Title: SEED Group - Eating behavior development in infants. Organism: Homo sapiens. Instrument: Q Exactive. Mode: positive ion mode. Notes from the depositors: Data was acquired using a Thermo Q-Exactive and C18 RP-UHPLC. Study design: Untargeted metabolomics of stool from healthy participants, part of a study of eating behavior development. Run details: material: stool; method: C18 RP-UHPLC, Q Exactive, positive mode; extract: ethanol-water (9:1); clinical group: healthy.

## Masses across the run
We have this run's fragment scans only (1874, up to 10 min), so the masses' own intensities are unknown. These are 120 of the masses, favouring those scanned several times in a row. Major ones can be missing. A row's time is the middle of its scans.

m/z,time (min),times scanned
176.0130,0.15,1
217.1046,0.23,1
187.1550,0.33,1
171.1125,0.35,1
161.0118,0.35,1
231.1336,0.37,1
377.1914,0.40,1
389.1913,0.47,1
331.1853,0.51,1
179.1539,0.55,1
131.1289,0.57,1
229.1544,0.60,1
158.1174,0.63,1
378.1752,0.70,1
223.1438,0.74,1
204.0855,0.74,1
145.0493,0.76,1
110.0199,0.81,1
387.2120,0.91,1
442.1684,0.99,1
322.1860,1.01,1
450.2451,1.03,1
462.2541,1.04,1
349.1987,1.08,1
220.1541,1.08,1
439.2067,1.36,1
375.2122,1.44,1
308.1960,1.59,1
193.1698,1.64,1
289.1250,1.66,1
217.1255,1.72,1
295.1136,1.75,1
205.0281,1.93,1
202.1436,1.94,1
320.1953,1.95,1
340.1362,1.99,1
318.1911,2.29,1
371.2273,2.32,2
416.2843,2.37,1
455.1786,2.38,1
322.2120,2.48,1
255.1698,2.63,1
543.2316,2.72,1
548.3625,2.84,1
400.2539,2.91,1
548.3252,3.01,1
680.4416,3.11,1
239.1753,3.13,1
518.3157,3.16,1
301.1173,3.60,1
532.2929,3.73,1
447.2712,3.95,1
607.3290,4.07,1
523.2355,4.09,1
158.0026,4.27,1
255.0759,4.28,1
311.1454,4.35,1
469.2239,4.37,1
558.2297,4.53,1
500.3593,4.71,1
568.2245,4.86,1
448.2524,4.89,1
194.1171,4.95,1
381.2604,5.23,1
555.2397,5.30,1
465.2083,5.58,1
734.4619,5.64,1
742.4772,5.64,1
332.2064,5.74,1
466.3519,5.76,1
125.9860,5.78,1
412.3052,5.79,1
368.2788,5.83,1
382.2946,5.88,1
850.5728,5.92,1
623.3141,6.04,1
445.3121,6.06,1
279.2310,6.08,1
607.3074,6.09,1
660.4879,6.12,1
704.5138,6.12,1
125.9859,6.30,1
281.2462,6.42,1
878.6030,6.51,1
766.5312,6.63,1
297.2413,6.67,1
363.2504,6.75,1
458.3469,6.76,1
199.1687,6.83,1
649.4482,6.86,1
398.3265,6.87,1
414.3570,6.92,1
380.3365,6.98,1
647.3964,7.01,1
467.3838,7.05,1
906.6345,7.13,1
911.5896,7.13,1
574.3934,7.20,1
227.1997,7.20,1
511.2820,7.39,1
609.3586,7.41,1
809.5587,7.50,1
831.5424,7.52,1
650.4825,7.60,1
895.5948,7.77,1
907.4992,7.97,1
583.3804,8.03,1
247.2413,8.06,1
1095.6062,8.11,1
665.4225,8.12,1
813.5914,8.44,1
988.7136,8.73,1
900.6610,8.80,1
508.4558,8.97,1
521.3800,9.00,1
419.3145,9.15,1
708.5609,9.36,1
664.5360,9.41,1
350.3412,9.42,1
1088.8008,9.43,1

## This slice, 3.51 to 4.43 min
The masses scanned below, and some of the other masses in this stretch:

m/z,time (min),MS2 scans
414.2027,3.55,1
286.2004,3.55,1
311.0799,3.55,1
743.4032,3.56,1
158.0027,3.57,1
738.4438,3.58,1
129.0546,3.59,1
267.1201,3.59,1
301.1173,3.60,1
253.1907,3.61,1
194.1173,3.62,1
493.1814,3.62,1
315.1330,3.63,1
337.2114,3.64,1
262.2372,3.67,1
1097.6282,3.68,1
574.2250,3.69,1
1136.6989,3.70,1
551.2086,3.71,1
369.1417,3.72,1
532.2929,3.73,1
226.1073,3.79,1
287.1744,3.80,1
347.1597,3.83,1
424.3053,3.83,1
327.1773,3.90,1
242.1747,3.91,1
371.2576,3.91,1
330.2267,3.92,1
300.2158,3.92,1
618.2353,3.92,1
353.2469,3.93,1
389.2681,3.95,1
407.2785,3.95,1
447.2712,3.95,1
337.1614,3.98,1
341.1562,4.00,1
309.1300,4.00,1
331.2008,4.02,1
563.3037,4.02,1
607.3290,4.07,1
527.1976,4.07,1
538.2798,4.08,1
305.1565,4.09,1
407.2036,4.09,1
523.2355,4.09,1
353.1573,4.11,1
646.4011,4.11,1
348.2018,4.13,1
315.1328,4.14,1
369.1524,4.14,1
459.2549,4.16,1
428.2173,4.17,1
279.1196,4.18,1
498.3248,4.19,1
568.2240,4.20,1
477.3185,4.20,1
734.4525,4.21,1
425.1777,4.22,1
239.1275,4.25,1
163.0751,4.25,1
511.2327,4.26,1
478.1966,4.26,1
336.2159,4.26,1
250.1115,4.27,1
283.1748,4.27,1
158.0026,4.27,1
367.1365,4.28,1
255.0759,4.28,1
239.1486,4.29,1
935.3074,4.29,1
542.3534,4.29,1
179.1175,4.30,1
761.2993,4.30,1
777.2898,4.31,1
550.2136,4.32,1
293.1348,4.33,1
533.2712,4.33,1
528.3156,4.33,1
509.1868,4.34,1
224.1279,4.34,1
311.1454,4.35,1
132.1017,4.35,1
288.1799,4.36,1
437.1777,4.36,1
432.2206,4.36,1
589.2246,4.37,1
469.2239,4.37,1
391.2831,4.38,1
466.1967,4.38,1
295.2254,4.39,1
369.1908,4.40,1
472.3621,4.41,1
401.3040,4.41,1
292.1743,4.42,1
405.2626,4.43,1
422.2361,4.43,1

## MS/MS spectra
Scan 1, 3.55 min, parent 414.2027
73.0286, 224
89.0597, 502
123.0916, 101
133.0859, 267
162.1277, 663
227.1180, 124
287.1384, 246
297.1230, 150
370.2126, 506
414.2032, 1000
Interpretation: C22H28N3O5+; most likely C22H27N3O5 as [M+H]+. No structure assigned. This scan alone may not settle the call.
Peaks: 73.0286 = C3H5O2+; 123.0916 = C7H11N2+; 162.1277 = C11H16N+; 227.1180 = C14H15N2O+ (C8H13NO4 lost); 287.1384 = C16H19N2O3+ (C6H9NO2 lost); 297.1230 = C17H17N2O3+ (C5H11NO2 lost); 370.2126 = C21H28N3O3+ (CO2 lost); 414.2032 = precursor
Possible structures for C22H27N3O5 [M+H]+ (probability): COc1cc2c(=O)c(C(=O)O)cn(C3CC3)c2c(OC)c1N1CC2CCCNC2C1: 0.10; none of these: 0.90

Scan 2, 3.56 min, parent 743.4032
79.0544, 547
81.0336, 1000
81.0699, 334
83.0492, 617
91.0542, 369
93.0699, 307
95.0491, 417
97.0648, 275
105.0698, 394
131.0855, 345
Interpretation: C32H64NaO17+; most likely C32H64O17 as [M+Na]+. No structure assigned. Another ion of the same compound would help confirm this.
Peaks: 79.0544 = C6H7+; 81.0336 = C5H5O+; 81.0699 = C6H9+; 83.0492 = C5H7O+; 91.0542 = C7H7+; 93.0699 = C7H9+; 95.0491 = C6H7O+; 97.0648 = C6H9O+; 105.0698 = C8H9+; 131.0855 = C10H11+

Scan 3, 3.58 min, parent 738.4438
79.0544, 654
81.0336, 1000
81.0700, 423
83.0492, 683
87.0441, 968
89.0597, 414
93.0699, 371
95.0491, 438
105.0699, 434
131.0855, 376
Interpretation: Comes out with scan 2, and together they fit one molecule, C32H64O17, as [M+Na]+ there and [M+NH4]+ here. That would make the ion C32H68NO17+.
Peaks: 79.0544 = C6H7+; 81.0336 = C5H5O+; 81.0700 = C6H9+; 83.0492 = C5H7O+; 87.0441 = C4H7O2+; 89.0597 = C4H9O2+; 93.0699 = C7H9+; 95.0491 = C6H7O+; 105.0699 = C8H9+; 131.0855 = C10H11+
Possible structures for C32H64O17 [M+NH4]+ (probability): CC(=O)OCCOCCOCCOCCOCCOCCOCCOCCOCCOCCOCCOCCOCCOCCOCCO: 0.36; none of these: 0.64

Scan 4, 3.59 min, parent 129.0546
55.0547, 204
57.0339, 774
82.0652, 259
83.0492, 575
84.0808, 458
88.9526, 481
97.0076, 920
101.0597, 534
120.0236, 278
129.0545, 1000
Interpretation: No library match. No confident formula. Mass differences fit CO to 101.0597, CH2O2 to 83.0492, C2H2O3 to 55.0547. Fragments with one fitting formula: 83.0492 C5H7O+, 57.0339 C3H5O+, 55.0547 C4H7+.

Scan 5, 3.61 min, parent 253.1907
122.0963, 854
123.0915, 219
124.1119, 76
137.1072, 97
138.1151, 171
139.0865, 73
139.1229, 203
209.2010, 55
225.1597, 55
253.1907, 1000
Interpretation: C14H25N2O2+; most likely C14H24N2O2 as [M+H]+. No structure assigned. Likely class: Carboxylic acids and derivatives.
Peaks: 122.0963 = C8H12N+ (C6H13NO2 lost); 123.0915 = C7H11N2+ (C7H14O2 lost); 124.1119 = C8H14N+ (C6H11NO2 lost); 137.1072 = C8H13N2+ (C6H12O2 lost); 139.0865 = C7H11N2O+ (C7H14O lost); 139.1229 = C8H15N2+ (C6H10O2 lost); 209.2010 = C13H25N2+ (CO2 lost); 225.1597 = C12H21N2O2+ (C2H4 lost); 253.1907 = precursor

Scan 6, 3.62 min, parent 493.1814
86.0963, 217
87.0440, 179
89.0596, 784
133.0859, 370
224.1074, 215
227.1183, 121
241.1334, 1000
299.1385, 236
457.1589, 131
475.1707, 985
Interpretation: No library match. Candidate ion formulas, none certain: C23H29N2O10+ 0.31; C24H33N2O5S2+ 0.10. Mass differences fit H2O to 475.1707. Fragments with one fitting formula: 89.0596 C4H9O2+, 87.0440 C4H7O2+, 86.0963 C5H12N+. Often a marker: 89.0596 (polyethylene glycol unit), 86.0963 (leucine or isoleucine immonium); isomers are possible.

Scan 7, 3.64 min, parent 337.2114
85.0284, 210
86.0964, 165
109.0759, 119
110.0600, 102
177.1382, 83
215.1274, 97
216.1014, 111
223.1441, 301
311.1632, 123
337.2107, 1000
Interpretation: Tentative composition C18H29N2O4+.
Peaks: 85.0284 = C4H5O2+; 86.0964 = C5H12N+; 109.0759 = C6H9N2+; 110.0600 = C6H8NO+; 177.1382 = C11H17N2+ (C7H12O4 lost); 215.1274 = C11H19O4+ (C7H10N2 lost); 223.1441 = C12H19N2O2+ (C6H10O2 lost); 337.2107 = precursor

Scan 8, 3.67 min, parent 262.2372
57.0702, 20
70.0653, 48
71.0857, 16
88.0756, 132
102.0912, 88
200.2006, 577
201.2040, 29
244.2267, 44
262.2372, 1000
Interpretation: Likely 2-[2-(2-hydroxyethoxy)ethyl-octylamino]ethanol, CCCCCCCCN(CCO)CCOCCO (C14H31NO3, [M+H]+). Likely class: Organonitrogen compounds.
Peaks: 70.0653 = C4H8N+; 88.0756 = C4H10NO+ (C10H22O2 lost); 102.0912 = C5H12NO+ (C9H20O2 lost); 200.2006 = C12H26NO+ (C2H6O2 lost); 244.2267 = C14H30NO2+ (H2O lost); 262.2372 = precursor
Possible structures for C14H31NO3 [M+H]+ (probability): 2-[2-(2-hydroxyethoxy)ethyl-octylamino]ethanol, CCCCCCCCN(CCO)CCOCCO: 0.70; none of these: 0.30

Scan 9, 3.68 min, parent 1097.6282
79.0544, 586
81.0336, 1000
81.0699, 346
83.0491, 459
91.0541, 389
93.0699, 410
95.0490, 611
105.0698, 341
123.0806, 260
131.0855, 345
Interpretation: [M+Na]+ of C48H98O25; best candidate, uncertain: OCCOCCOCCOCCOCCOCCOCCOCCOCCOCCOCCOCCOCCOCCOCCOCCOCCOCCOCCOCCOCCOCCOCCOCCO. Another ion of the same compound would help confirm this.
Peaks: 79.0544 = C6H7+; 81.0336 = C5H5O+; 81.0699 = C6H9+; 83.0491 = C5H7O+; 91.0541 = C7H7+; 93.0699 = C7H9+; 95.0490 = C6H7O+; 105.0698 = C8H9+; 123.0806 = C8H11O+; 131.0855 = C10H11+

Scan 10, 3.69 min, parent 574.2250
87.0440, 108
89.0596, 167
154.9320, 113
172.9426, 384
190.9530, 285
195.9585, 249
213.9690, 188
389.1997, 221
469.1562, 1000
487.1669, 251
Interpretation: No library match. No confident formula. Fragments with one fitting formula: 89.0596 C4H9O2+, 87.0440 C4H7O2+. Often a marker: 89.0596 (polyethylene glycol unit); isomers are possible.

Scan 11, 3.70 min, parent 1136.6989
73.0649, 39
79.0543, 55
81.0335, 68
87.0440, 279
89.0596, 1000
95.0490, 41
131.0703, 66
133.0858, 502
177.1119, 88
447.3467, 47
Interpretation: [M+NH4]+ of C50H102O26; best candidate, uncertain: OCCOCCOCCOCCOCCOCCOCCOCCOCCOCCOCCOCCOCCOCCOCCOCCOCCOCCOCCOCCOCCOCCOCCOCCOCCO.
Peaks: 79.0543 = C6H7+; 81.0335 = C5H5O+; 87.0440 = C4H7O2+; 89.0596 = C4H9O2+; 95.0490 = C6H7O+; 131.0703 = C6H11O3+; 177.1119 = C8H17O4+; 447.3467 = C28H47O4+
Possible structures for C50H102O26 [M+NH4]+ (probability): OCCOCCOCCOCCOCCOCCOCCOCCOCCOCCOCCOCCOCCOCCOCCOCCOCCOCCOCCOCCOCCOCCOCCOCCOCCO: 0.65; none of these: 0.35

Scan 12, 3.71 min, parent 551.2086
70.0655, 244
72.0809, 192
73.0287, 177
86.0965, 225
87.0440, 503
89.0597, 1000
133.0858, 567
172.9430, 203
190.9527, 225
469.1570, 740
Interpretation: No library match. No confident formula. Fragments with one fitting formula: 89.0597 C4H9O2+, 87.0440 C4H7O2+, 86.0965 C5H12N+, 73.0287 C3H5O2+, 72.0809 C4H10N+, 70.0655 C4H8N+. Often a marker: 89.0597 (polyethylene glycol unit), 86.0965 (leucine or isoleucine immonium), 70.0655 (proline immonium); isomers are possible.

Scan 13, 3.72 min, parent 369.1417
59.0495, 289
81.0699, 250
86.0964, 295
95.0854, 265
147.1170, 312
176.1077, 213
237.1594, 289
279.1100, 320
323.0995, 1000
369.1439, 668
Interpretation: C18H22N2NaO5+; most likely C18H22N2O5 as [M+Na]+. No structure assigned. Another ion of the same compound would help confirm this.
Peaks: 59.0495 = C3H7O+; 81.0699 = C6H9+; 86.0964 = C5H12N+; 95.0854 = C7H11+; 147.1170 = C11H15+; 176.1077 = C11H14NO+ (C7H8NNaO4 lost); 279.1100 = C15H16N2NaO2+ (C3H6O3 lost); 323.0995 = C16H16N2NaO4+ (C2H6O lost); 369.1439 = precursor

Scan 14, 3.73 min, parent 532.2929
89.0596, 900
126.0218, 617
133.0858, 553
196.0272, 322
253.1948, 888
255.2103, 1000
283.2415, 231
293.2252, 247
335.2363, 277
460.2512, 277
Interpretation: C26H46NO8S+; most likely C26H45NO8S as [M+H]+. No structure assigned. Likely class: Steroids and steroid derivatives.
Peaks: 89.0596 = C4H9O2+; 126.0218 = C2H8NO3S+; 196.0272 = C5H10NO5S+; 253.1948 = C19H25+; 255.2103 = C19H27+; 283.2415 = C21H31+; 335.2363 = C24H31O+; 460.2512 = C26H38NO4S+

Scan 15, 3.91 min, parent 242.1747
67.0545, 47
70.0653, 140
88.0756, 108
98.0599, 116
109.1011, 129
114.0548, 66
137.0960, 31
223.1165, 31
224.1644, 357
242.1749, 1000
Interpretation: Ion formula C13H24NO3+; adduct and structure open.
Peaks: 67.0545 = C5H7+ (C8H17NO3 lost); 70.0653 = C4H8N+ (C9H16O3 lost); 88.0756 = C4H10NO+ (C9H14O2 lost); 98.0599 = C5H8NO+ (C8H16O2 lost); 109.1011 = C8H13+ (C5H11NO3 lost); 114.0548 = C5H8NO2+ (C8H16O lost); 137.0960 = C9H13O+ (C4H11NO2 lost); 224.1644 = C13H22NO2+ (H2O lost); 242.1749 = precursor

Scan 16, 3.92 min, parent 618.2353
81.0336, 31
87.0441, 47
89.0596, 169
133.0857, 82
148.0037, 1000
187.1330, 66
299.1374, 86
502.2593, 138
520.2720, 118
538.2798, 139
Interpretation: Tentatively CC(CCC(=O)NCCS(=O)(=O)O)C1CCC2C3C(OS(=O)(=O)O)C(O)C4CC(O)CCC4(C)C3CCC12C or a related isomer (C26H45NO10S2, [M+Na]+). Likely class: Steroids and steroid derivatives.
Peaks: 87.0441 = C4H7O2+; 89.0596 = C4H9O2+; 187.1330 = C10H19O3+; 520.2720 = C26H43NNaO6S+ (H2O4S lost); 538.2798 = C26H45NNaO7S+ (SO3 lost)

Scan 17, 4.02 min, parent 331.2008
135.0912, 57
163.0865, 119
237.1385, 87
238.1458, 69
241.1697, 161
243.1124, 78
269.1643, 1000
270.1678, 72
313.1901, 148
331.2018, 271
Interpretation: C19H27N2O3+; most likely C19H26N2O3 as [M+H]+. No structure assigned.
Peaks: 135.0912 = C8H11N2+ (C11H16O3 lost); 163.0865 = C9H11N2O+ (C10H16O2 lost); 237.1385 = C16H17N2+; 241.1697 = C16H21N2+ (C3H6O3 lost); 243.1124 = C14H15N2O2+ (C5H12O lost); 269.1643 = C17H21N2O+ (C2H6O2 lost); 313.1901 = C19H25N2O2+ (H2O lost); 331.2018 = precursor

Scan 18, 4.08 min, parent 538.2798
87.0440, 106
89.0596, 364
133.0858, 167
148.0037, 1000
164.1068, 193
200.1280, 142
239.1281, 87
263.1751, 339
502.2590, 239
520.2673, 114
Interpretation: C26H45NNaO7S+; most likely C26H45NO7S as [M+Na]+. No structure assigned. Likely class: Steroids and steroid derivatives.
Peaks: 87.0440 = C4H7O2+; 164.1068 = C10H14NO+; 200.1280 = C10H18NO3+; 239.1281 = C13H19O4+; 520.2673 = C26H43NNaO6S+ (H2O lost)

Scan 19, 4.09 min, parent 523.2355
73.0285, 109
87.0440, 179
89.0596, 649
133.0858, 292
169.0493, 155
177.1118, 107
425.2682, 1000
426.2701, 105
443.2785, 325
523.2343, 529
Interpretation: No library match. Candidate ion formulas, none certain: C27H41O6P2+ 0.45; C27H39O8S+ 0.09. Mass differences fit SO3 to 443.2785. Fragments with one fitting formula: 89.0596 C4H9O2+, 87.0440 C4H7O2+, 73.0285 C3H5O2+. Often a marker: 89.0596 (polyethylene glycol unit); isomers are possible.

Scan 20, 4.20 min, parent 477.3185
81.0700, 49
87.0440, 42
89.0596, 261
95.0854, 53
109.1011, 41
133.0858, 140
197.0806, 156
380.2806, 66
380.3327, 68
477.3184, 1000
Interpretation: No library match. No confident formula. Fragments with one fitting formula: 109.1011 C8H13+, 95.0854 C7H11+, 89.0596 C4H9O2+, 87.0440 C4H7O2+, 81.0700 C6H9+. Often a marker: 89.0596 (polyethylene glycol unit); isomers are possible.

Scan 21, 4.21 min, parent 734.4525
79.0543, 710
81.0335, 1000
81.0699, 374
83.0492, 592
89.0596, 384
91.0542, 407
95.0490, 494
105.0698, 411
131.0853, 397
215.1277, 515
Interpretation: Tentative composition C33H68NO16+. This scan alone may not settle the call.
Peaks: 79.0543 = C6H7+; 81.0335 = C5H5O+; 81.0699 = C6H9+; 83.0492 = C5H7O+; 89.0596 = C4H9O2+; 91.0542 = C7H7+; 95.0490 = C6H7O+; 105.0698 = C8H9+; 131.0853 = C10H11+; 215.1277 = C11H19O4+

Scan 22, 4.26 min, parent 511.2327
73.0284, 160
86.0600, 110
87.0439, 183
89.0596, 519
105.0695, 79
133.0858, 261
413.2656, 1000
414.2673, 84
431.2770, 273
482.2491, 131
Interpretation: C24H40NaO8S+; most likely C24H40O8S as [M+Na]+. No structure assigned. Likely class: Steroids and steroid derivatives.
Peaks: 73.0284 = C3H5O2+; 87.0439 = C4H7O2+; 89.0596 = C4H9O2+; 105.0695 = C8H9+; 413.2656 = C24H38NaO4+ (H2O4S lost); 431.2770 = C24H40NaO5+ (SO3 lost)

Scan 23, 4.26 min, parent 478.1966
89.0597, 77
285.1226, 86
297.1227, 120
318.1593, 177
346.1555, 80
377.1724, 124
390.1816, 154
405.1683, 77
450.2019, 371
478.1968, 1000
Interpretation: C26H28N3O6+; most likely C26H27N3O6 as [M+H]+. No structure assigned. Likely class: Tetrapyrroles and derivatives.
Peaks: 285.1226 = C16H17N2O3+ (C10H11NO3 lost); 297.1227 = C17H17N2O3+ (C9H11NO3 lost); 318.1593 = C20H20N3O+ (C6H8O5 lost); 346.1555 = C21H20N3O2+ (C5H8O4 lost); 390.1816 = C23H24N3O3+ (C3H4O3 lost); 405.1683 = C25H25O5+ (CH3N3O lost); 450.2019 = C25H28N3O5+ (CO lost); 478.1968 = precursor

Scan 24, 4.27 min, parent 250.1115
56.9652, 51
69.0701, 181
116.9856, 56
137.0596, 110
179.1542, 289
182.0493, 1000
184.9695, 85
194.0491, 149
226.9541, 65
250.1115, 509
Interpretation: Tentative composition C11H16N5S+.
Peaks: 69.0701 = C5H9+ (C6H7N5S lost); 182.0493 = C6H8N5S+ (C5H8 lost); 194.0491 = C7H8N5S+ (C4H8 lost); 250.1115 = precursor
Possible structures for C11H15N5S [M+H]+ (probability): N-(3-methylbut-2-enyl)-2-methylsulfanyl-7H-purin-6-amine, CSc1nc(NCC=C(C)C)c2[nH]cnc2n1: 0.33; N-(3-methylbut-3-enyl)-2-methylsulfanyl-7H-purin-6-amine, C=C(C)CCNc1nc(SC)nc2nc[nH]c12: 0.05; none of these: 0.62

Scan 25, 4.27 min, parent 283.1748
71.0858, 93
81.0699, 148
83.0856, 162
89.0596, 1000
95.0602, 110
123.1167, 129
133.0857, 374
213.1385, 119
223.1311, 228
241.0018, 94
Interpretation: [M+H]+ of C12H26O7; best candidate, uncertain: Hexaethylene glycol, OCCOCCOCCOCCOCCOCCO. Likely class: Organooxygen compounds.
Peaks: 71.0858 = C5H11+; 81.0699 = C6H9+; 83.0856 = C6H11+; 89.0596 = C4H9O2+ (C8H18O5 lost); 123.1167 = C9H15+
Possible structures for C12H26O7 [M+H]+ (probability): Hexaethylene glycol, OCCOCCOCCOCCOCCOCCO: 0.58; none of these: 0.42

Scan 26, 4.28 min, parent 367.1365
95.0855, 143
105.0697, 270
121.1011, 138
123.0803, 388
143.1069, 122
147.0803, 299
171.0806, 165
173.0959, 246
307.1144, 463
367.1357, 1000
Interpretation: C16H24NaO8+; most likely C16H24O8 as [M+Na]+. No structure assigned. Likely class: Carboxylic acids and derivatives. This scan alone may not settle the call.
Peaks: 95.0855 = C7H11+; 105.0697 = C8H9+; 121.1011 = C9H13+; 123.0803 = C8H11O+; 143.1069 = C8H15O2+; 147.0803 = C10H11O+; 171.0806 = C12H11O+; 173.0959 = C12H13O+; 307.1144 = C14H20NaO6+ (C2H4O2 lost); 367.1357 = precursor
Possible structures for C16H24O8 [M+Na]+ (probability): CC(=O)OC1C(C)C(C)C(OC(C)=O)C(OC(C)=O)C1OC(C)=O: 0.20; [(2R,3S)-2,3,5-triacetyloxyoct-7-enyl] acetate, C=CCC(CC(OC(C)=O)C(COC(C)=O)OC(C)=O)OC(C)=O: 0.05; (2,3,4-triacetyloxy-5-methylcyclohexyl)methyl acetate, CC(=O)OCC1CC(C)C(OC(C)=O)C(OC(C)=O)C1OC(C)=O: 0.04; [(1R,2S,5R,6S)-2,5,6-triacetyloxycyclooctyl] acetate, CC(=O)OC1CCC(OC(C)=O)C(OC(C)=O)CCC1OC(C)=O: 0.03; none of these: 0.68

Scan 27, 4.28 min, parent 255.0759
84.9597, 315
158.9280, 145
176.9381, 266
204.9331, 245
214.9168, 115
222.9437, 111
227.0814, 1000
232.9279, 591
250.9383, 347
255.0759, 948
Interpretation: Ion formula C14H11N2O3+; adduct and structure open.

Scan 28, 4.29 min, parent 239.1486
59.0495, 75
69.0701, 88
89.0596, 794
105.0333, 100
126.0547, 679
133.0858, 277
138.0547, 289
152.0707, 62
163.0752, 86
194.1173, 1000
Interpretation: Tentative composition C10H23O6+. Some main peaks are unassigned, so the spectrum may be mixed.

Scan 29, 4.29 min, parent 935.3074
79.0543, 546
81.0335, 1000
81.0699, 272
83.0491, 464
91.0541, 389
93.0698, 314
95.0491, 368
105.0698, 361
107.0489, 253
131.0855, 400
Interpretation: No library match. No confident formula. Fragments with one fitting formula: 131.0855 C10H11+, 105.0698 C8H9+, 93.0698 C7H9+, 91.0541 C7H7+, 81.0699 C6H9+, 79.0543 C6H7+. Often a marker: 91.0541 (benzyl or tropylium); isomers are possible.

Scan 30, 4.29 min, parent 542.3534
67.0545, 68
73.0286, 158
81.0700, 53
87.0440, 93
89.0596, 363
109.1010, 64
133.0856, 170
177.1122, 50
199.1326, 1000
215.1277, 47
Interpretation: C25H52NO11+; most likely C25H48O11 as [M+NH4]+. No structure assigned.
Peaks: 67.0545 = C5H7+; 73.0286 = C3H5O2+; 81.0700 = C6H9+; 87.0440 = C4H7O2+; 89.0596 = C4H9O2+; 109.1010 = C8H13+; 177.1122 = C8H17O4+; 199.1326 = C11H19O3+; 215.1277 = C11H19O4+

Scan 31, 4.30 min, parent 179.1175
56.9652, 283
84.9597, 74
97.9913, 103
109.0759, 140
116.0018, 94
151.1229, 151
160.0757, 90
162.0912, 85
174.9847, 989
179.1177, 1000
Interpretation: Tentative composition C10H15N2O+. Some main peaks are unassigned, so the spectrum may be mixed.

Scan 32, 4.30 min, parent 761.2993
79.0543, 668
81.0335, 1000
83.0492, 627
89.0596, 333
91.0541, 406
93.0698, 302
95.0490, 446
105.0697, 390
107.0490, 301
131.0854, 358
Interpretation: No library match. No confident formula. Fragments with one fitting formula: 131.0854 C10H11+, 105.0697 C8H9+, 93.0698 C7H9+, 91.0541 C7H7+, 89.0596 C4H9O2+, 79.0543 C6H7+. Often a marker: 91.0541 (benzyl or tropylium), 89.0596 (polyethylene glycol unit); isomers are possible.

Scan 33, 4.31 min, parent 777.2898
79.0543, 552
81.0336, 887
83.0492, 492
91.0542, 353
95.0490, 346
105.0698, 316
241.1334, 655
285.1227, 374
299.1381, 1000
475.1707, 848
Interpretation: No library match. No confident formula. Fragments with one fitting formula: 105.0698 C8H9+, 91.0542 C7H7+, 81.0336 C5H5O+, 79.0543 C6H7+. Often a marker: 91.0542 (benzyl or tropylium); isomers are possible.

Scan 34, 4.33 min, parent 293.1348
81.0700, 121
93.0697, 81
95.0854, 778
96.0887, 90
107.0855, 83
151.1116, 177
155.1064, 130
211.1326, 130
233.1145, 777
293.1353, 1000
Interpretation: Tentative composition C14H22NaO5+.
Peaks: 81.0700 = C6H9+; 93.0697 = C7H9+; 95.0854 = C7H11+ (C7H11NaO5 lost); 107.0855 = C8H11+ (C6H11NaO5 lost); 151.1116 = C10H15O+ (C4H7NaO4 lost); 155.1064 = C9H15O2+ (C5H7NaO3 lost); 211.1326 = C12H19O3+ (C2H3NaO2 lost); 233.1145 = C12H18NaO3+ (C2H4O2 lost); 293.1353 = precursor

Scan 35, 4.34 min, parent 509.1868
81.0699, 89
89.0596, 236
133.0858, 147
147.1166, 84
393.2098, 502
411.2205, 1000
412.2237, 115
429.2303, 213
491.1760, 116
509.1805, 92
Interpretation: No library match. Candidate ion formulas, none certain: C23H33N4O5S2+ 0.10. Mass differences fit H2O to 491.1760, SO3 to 429.2303. Fragments with one fitting formula: 147.1166 C11H15+, 89.0596 C4H9O2+, 81.0699 C6H9+. Often a marker: 89.0596 (polyethylene glycol unit); isomers are possible.

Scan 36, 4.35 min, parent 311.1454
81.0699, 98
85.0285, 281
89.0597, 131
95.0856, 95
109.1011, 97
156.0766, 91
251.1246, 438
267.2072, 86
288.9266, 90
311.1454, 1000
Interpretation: C14H24NaO6+; most likely C14H24O6 as [M+Na]+. No structure assigned.
Peaks: 81.0699 = C6H9+; 85.0285 = C4H5O2+; 89.0597 = C4H9O2+; 95.0856 = C7H11+; 109.1011 = C8H13+; 251.1246 = C12H20NaO4+ (C2H4O2 lost); 311.1454 = precursor

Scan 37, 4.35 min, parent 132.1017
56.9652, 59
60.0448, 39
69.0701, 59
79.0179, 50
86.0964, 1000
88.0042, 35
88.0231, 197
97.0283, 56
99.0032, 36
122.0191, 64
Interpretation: Tentatively Leucine, CC(C)CC(N)C(=O)O or a related isomer (C6H13NO2, [M+H]+). Likely class: Carboxylic acids and derivatives.
Peaks: 69.0701 = C5H9+ (CH5NO2 lost); 86.0964 = C5H12N+ (CH2O2 lost)

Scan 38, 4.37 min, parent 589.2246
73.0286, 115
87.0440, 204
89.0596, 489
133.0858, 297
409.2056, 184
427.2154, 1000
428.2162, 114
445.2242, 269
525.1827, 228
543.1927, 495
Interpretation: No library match. No confident formula. Fragments with one fitting formula: 89.0596 C4H9O2+, 87.0440 C4H7O2+, 73.0286 C3H5O2+. Often a marker: 89.0596 (polyethylene glycol unit); isomers are possible.

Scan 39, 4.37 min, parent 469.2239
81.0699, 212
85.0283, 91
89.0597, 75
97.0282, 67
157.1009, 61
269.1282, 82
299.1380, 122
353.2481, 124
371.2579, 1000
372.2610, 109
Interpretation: Tentative composition C24H37O7S+.
Peaks: 81.0699 = C6H9+; 85.0283 = C4H5O2+; 97.0282 = C5H5O2+; 157.1009 = C12H13+; 371.2579 = C24H35O3+ (H2O4S lost)
Possible structures for C24H36O7S [M+H]+ (probability): CC(CCC(=O)O)C1CCC2C3C(=O)C=C4CC(OS(=O)(=O)O)CCC4(C)C3CCC12C (in silico): 0.10; none of these: 0.90

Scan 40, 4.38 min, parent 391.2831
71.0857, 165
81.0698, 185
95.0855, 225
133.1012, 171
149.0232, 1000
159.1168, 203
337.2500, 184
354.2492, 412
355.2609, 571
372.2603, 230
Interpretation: C24H39O4+; most likely C24H38O4 as [M+H]+. No structure assigned. Likely class: Steroids and steroid derivatives.
Peaks: 71.0857 = C5H11+; 81.0698 = C6H9+; 95.0855 = C7H11+; 149.0232 = C8H5O3+; 159.1168 = C12H15+; 355.2609 = C24H35O2+ (2 H2O lost)
Possible structures for C24H38O4 [M+H]+ (probability): 3beta,7beta-Dihydroxychol-5-en-24-oic Acid, CC(CCC(=O)O)C1CCC2C3C(O)C=C4CC(O)CCC4(C)C3CCC12C: 0.16; 3beta-Hydroxy-11-oxo-5beta-cholan-24-oic Acid, CC(CCC(=O)O)C1CCC2C3CCC4CC(O)CCC4(C)C3C(=O)CC12C: 0.05; 6beta-Hydroxy-3-oxo-5beta-cholan-24-oic Acid, CC(CCC(=O)O)C1CCC2C3CC(O)C4CC(=O)CCC4(C)C3CCC12C: 0.05; none of these: 0.74

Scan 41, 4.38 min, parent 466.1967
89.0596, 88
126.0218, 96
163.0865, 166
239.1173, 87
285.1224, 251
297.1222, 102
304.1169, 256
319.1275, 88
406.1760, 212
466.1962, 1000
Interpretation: C25H28N3O6+; most likely C25H27N3O6 as [M+H]+. No structure assigned.
Peaks: 163.0865 = C9H11N2O+; 239.1173 = C15H15N2O+; 285.1224 = C16H17N2O3+ (C9H11NO3 lost); 297.1222 = C17H17N2O3+ (C8H11NO3 lost); 304.1169 = C16H18NO5+ (C9H10N2O lost); 319.1275 = C16H19N2O5+ (C9H9NO lost); 406.1760 = C23H24N3O4+ (C2H4O2 lost); 466.1962 = precursor
Possible structures for C25H27N3O6 [M+H]+ (probability): Uroerythrin, C=CC1=C(C)C(=O)N=C1C=c1[nH]c(=Cc2[nH]c(O)c(C)c2CCC(=O)O)c(CCC(=O)O)c1C: 0.21; C=CC1=C(C)C(=O)NC1=Cc1[nH]c(C=C2NC(=O)C(C)=C2CCC(=O)O)c(CCC(=O)O)c1C: 0.09; C=CC1=C(C)C(=Cc2[nH]c(C=C3NC(=O)C(C)=C3CCC(=O)O)c(CCC(=O)O)c2C)NC1=O: 0.07; C=CC1=C(C)C(C=c2[nH]c(=Cc3[nH]c(O)c(C)c3CCC(=O)O)c(CCC(=O)O)c2C)=NC1=O: 0.04; C=Cc1c(C=c2[nH]c(=CC3=NC(=O)C(C)=C3CCC(=O)O)c(CCC(=O)O)c2C)[nH]c(O)c1C: 0.03; none of these: 0.56

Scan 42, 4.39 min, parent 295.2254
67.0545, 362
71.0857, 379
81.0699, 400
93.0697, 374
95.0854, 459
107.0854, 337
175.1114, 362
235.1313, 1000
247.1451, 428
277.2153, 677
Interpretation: Ion formula C18H31O3+; adduct and structure open.
Peaks: 67.0545 = C5H7+; 71.0857 = C5H11+; 81.0699 = C6H9+; 93.0697 = C7H9+; 95.0854 = C7H11+; 107.0854 = C8H11+ (C10H20O3 lost); 277.2153 = C18H29O2+ (H2O lost)

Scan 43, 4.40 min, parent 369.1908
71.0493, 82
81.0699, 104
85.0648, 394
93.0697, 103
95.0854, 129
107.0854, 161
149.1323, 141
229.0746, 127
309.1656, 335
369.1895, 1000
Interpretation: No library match. No confident formula. Fragments with one fitting formula: 149.1323 C11H17+, 107.0854 C8H11+, 95.0854 C7H11+, 93.0697 C7H9+, 81.0699 C6H9+, 71.0493 C4H7O+.

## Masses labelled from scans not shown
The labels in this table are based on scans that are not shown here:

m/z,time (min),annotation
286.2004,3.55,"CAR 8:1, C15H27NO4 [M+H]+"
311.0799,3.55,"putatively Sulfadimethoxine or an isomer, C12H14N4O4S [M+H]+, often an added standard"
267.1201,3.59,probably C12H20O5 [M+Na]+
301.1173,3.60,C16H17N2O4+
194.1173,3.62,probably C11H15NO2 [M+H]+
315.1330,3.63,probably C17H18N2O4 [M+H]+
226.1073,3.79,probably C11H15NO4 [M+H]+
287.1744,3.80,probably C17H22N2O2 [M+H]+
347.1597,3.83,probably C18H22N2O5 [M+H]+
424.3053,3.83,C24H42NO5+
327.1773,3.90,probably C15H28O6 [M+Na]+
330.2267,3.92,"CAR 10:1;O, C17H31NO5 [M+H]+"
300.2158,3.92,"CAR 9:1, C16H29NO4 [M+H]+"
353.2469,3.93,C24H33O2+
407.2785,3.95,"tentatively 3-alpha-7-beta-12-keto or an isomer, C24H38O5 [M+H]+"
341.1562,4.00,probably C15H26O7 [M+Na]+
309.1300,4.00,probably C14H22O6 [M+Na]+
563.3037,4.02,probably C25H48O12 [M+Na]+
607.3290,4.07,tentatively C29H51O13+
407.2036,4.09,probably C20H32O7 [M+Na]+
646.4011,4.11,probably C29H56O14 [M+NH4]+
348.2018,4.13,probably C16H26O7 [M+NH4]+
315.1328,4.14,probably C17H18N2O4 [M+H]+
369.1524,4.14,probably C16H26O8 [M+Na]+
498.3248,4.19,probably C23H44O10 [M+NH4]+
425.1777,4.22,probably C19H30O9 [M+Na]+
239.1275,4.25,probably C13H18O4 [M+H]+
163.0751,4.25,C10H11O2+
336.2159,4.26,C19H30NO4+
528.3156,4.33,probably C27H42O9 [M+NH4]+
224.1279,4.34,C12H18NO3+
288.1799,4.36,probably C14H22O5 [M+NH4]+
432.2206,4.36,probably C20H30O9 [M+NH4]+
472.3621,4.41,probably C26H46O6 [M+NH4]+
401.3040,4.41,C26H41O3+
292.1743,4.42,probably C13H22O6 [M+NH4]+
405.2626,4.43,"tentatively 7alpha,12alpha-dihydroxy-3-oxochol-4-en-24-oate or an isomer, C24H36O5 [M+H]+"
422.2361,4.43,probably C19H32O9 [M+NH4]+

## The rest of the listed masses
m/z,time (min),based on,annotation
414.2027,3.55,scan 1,probably C22H27N3O5 [M+H]+
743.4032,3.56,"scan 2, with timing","probably [M+Na]+ of the molecule that gives 738.4438 (C32H64O17), in a PEG-type series, so probably a contaminant"
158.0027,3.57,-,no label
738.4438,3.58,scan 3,"probably C32H64O17 [M+NH4]+, in a PEG-type series, so probably a contaminant"
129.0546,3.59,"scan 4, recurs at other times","no label (perhaps background, or a peak's tail)"
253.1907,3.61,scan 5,probably C14H24N2O2 [M+H]+
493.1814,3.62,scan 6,no label
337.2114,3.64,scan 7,tentatively C18H29N2O4+
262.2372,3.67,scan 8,"likely 2-[2-(2-hydroxyethoxy)ethyl-octylamino]ethanol, C14H31NO3 [M+H]+, usually a lab contaminant"
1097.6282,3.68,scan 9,"tentatively OCCOCCOCCOCCOCCOCCOCCOCCOCCOCCOCCOCCOCCOCCOCCOCCOCCOCCOCCOCCOCCOCCOCCOCCO, C48H98O25 [M+Na]+, usually a lab contaminant"
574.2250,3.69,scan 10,no label
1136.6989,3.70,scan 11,"tentatively OCCOCCOCCOCCOCCOCCOCCOCCOCCOCCOCCOCCOCCOCCOCCOCCOCCOCCOCCOCCOCCOCCOCCOCCOCCO, C50H102O26 [M+NH4]+, usually a lab contaminant"
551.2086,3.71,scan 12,no label
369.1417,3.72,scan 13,probably C18H22N2O5 [M+Na]+
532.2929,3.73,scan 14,probably C26H45NO8S [M+H]+
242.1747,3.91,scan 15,C13H24NO3+
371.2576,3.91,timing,probably [M+H-2H2O]+ of the molecule that gives 407.2785 (tentatively 3-alpha-7-beta-12-keto or an isomer)
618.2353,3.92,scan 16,"tentatively CC(CCC(=O)NCCS(=O)(=O)O)C1CCC2C3C(OS(=O)(=O)O)C(O)C4CC(O)CCC4(C)C3CCC12C or an isomer, C26H45NO10S2 [M+Na]+"
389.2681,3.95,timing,probably [M+H-H2O]+ of the molecule that gives 407.2785 (tentatively 3-alpha-7-beta-12-keto or an isomer)
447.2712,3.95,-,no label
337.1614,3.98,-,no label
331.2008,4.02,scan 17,probably C19H26N2O3 [M+H]+
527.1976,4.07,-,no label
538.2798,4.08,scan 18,probably C26H45NO7S [M+Na]+
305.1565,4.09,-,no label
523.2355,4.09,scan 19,no label
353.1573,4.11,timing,probably [M+Na]+ of the molecule that gives 348.2018 (C16H26O7)
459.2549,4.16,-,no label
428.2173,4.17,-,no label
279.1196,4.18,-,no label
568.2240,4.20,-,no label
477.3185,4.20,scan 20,no label
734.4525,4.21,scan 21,tentatively C33H68NO16+
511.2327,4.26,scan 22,probably C24H40O8S [M+Na]+
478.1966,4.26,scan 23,probably C26H27N3O6 [M+H]+
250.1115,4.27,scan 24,tentatively C11H16N5S+
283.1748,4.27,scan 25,"tentatively Hexaethylene glycol, C12H26O7 [M+H]+, usually a lab contaminant"
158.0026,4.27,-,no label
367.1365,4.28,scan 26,probably C16H24O8 [M+Na]+
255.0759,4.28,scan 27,probably C14H11N2O3+
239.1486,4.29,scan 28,tentatively C10H23O6+ (the spectrum may be mixed)
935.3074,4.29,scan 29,no label
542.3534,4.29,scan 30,probably C25H48O11 [M+NH4]+
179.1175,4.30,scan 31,tentatively C10H15N2O+ (the spectrum may be mixed)
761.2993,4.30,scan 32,no label
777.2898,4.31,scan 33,no label
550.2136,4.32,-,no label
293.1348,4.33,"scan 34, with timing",probably [M+Na]+ of the molecule that gives 288.1799 (C14H22O5)
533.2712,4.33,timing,probably [M+Na]+ of the molecule that gives 528.3156 (C27H42O9)
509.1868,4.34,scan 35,no label
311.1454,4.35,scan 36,probably C14H24O6 [M+Na]+
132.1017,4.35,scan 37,"tentatively Leucine or an isomer, C6H13NO2 [M+H]+"
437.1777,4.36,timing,probably [M+Na]+ of the molecule that gives 432.2206 (C20H30O9)
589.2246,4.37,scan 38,no label
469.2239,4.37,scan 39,tentatively C24H37O7S+
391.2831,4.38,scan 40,probably C24H38O4 [M+H]+
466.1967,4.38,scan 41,probably C25H27N3O6 [M+H]+
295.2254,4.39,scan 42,C18H31O3+
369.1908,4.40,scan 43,no label

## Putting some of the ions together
- At 3.58 min, 2 masses probably come from one molecule, C32H64O17, in a PEG-type series, so probably a contaminant: 738.4438 [M+NH4]+ and 743.4032 [M+Na]+.
- At 3.95 min, 3 masses probably come from one molecule, tentatively 3-alpha-7-beta-12-keto or an isomer (C24H38O5): 407.2785 [M+H]+, 389.2681 [M+H-H2O]+ and 371.2576 [M+H-2H2O]+.
- At 4.13 min, 2 masses probably come from one molecule, C16H26O7: 348.2018 [M+NH4]+ and 353.1573 [M+Na]+.
- At 4.33 min, 2 masses probably come from one molecule, C27H42O9: 528.3156 [M+NH4]+ and 533.2712 [M+Na]+.
- At 4.36 min, 2 masses probably come from one molecule, C14H22O5: 288.1799 [M+NH4]+ and 293.1348 [M+Na]+.
- At 4.36 min, 2 masses probably come from one molecule, C20H30O9: 432.2206 [M+NH4]+ and 437.1777 [M+Na]+.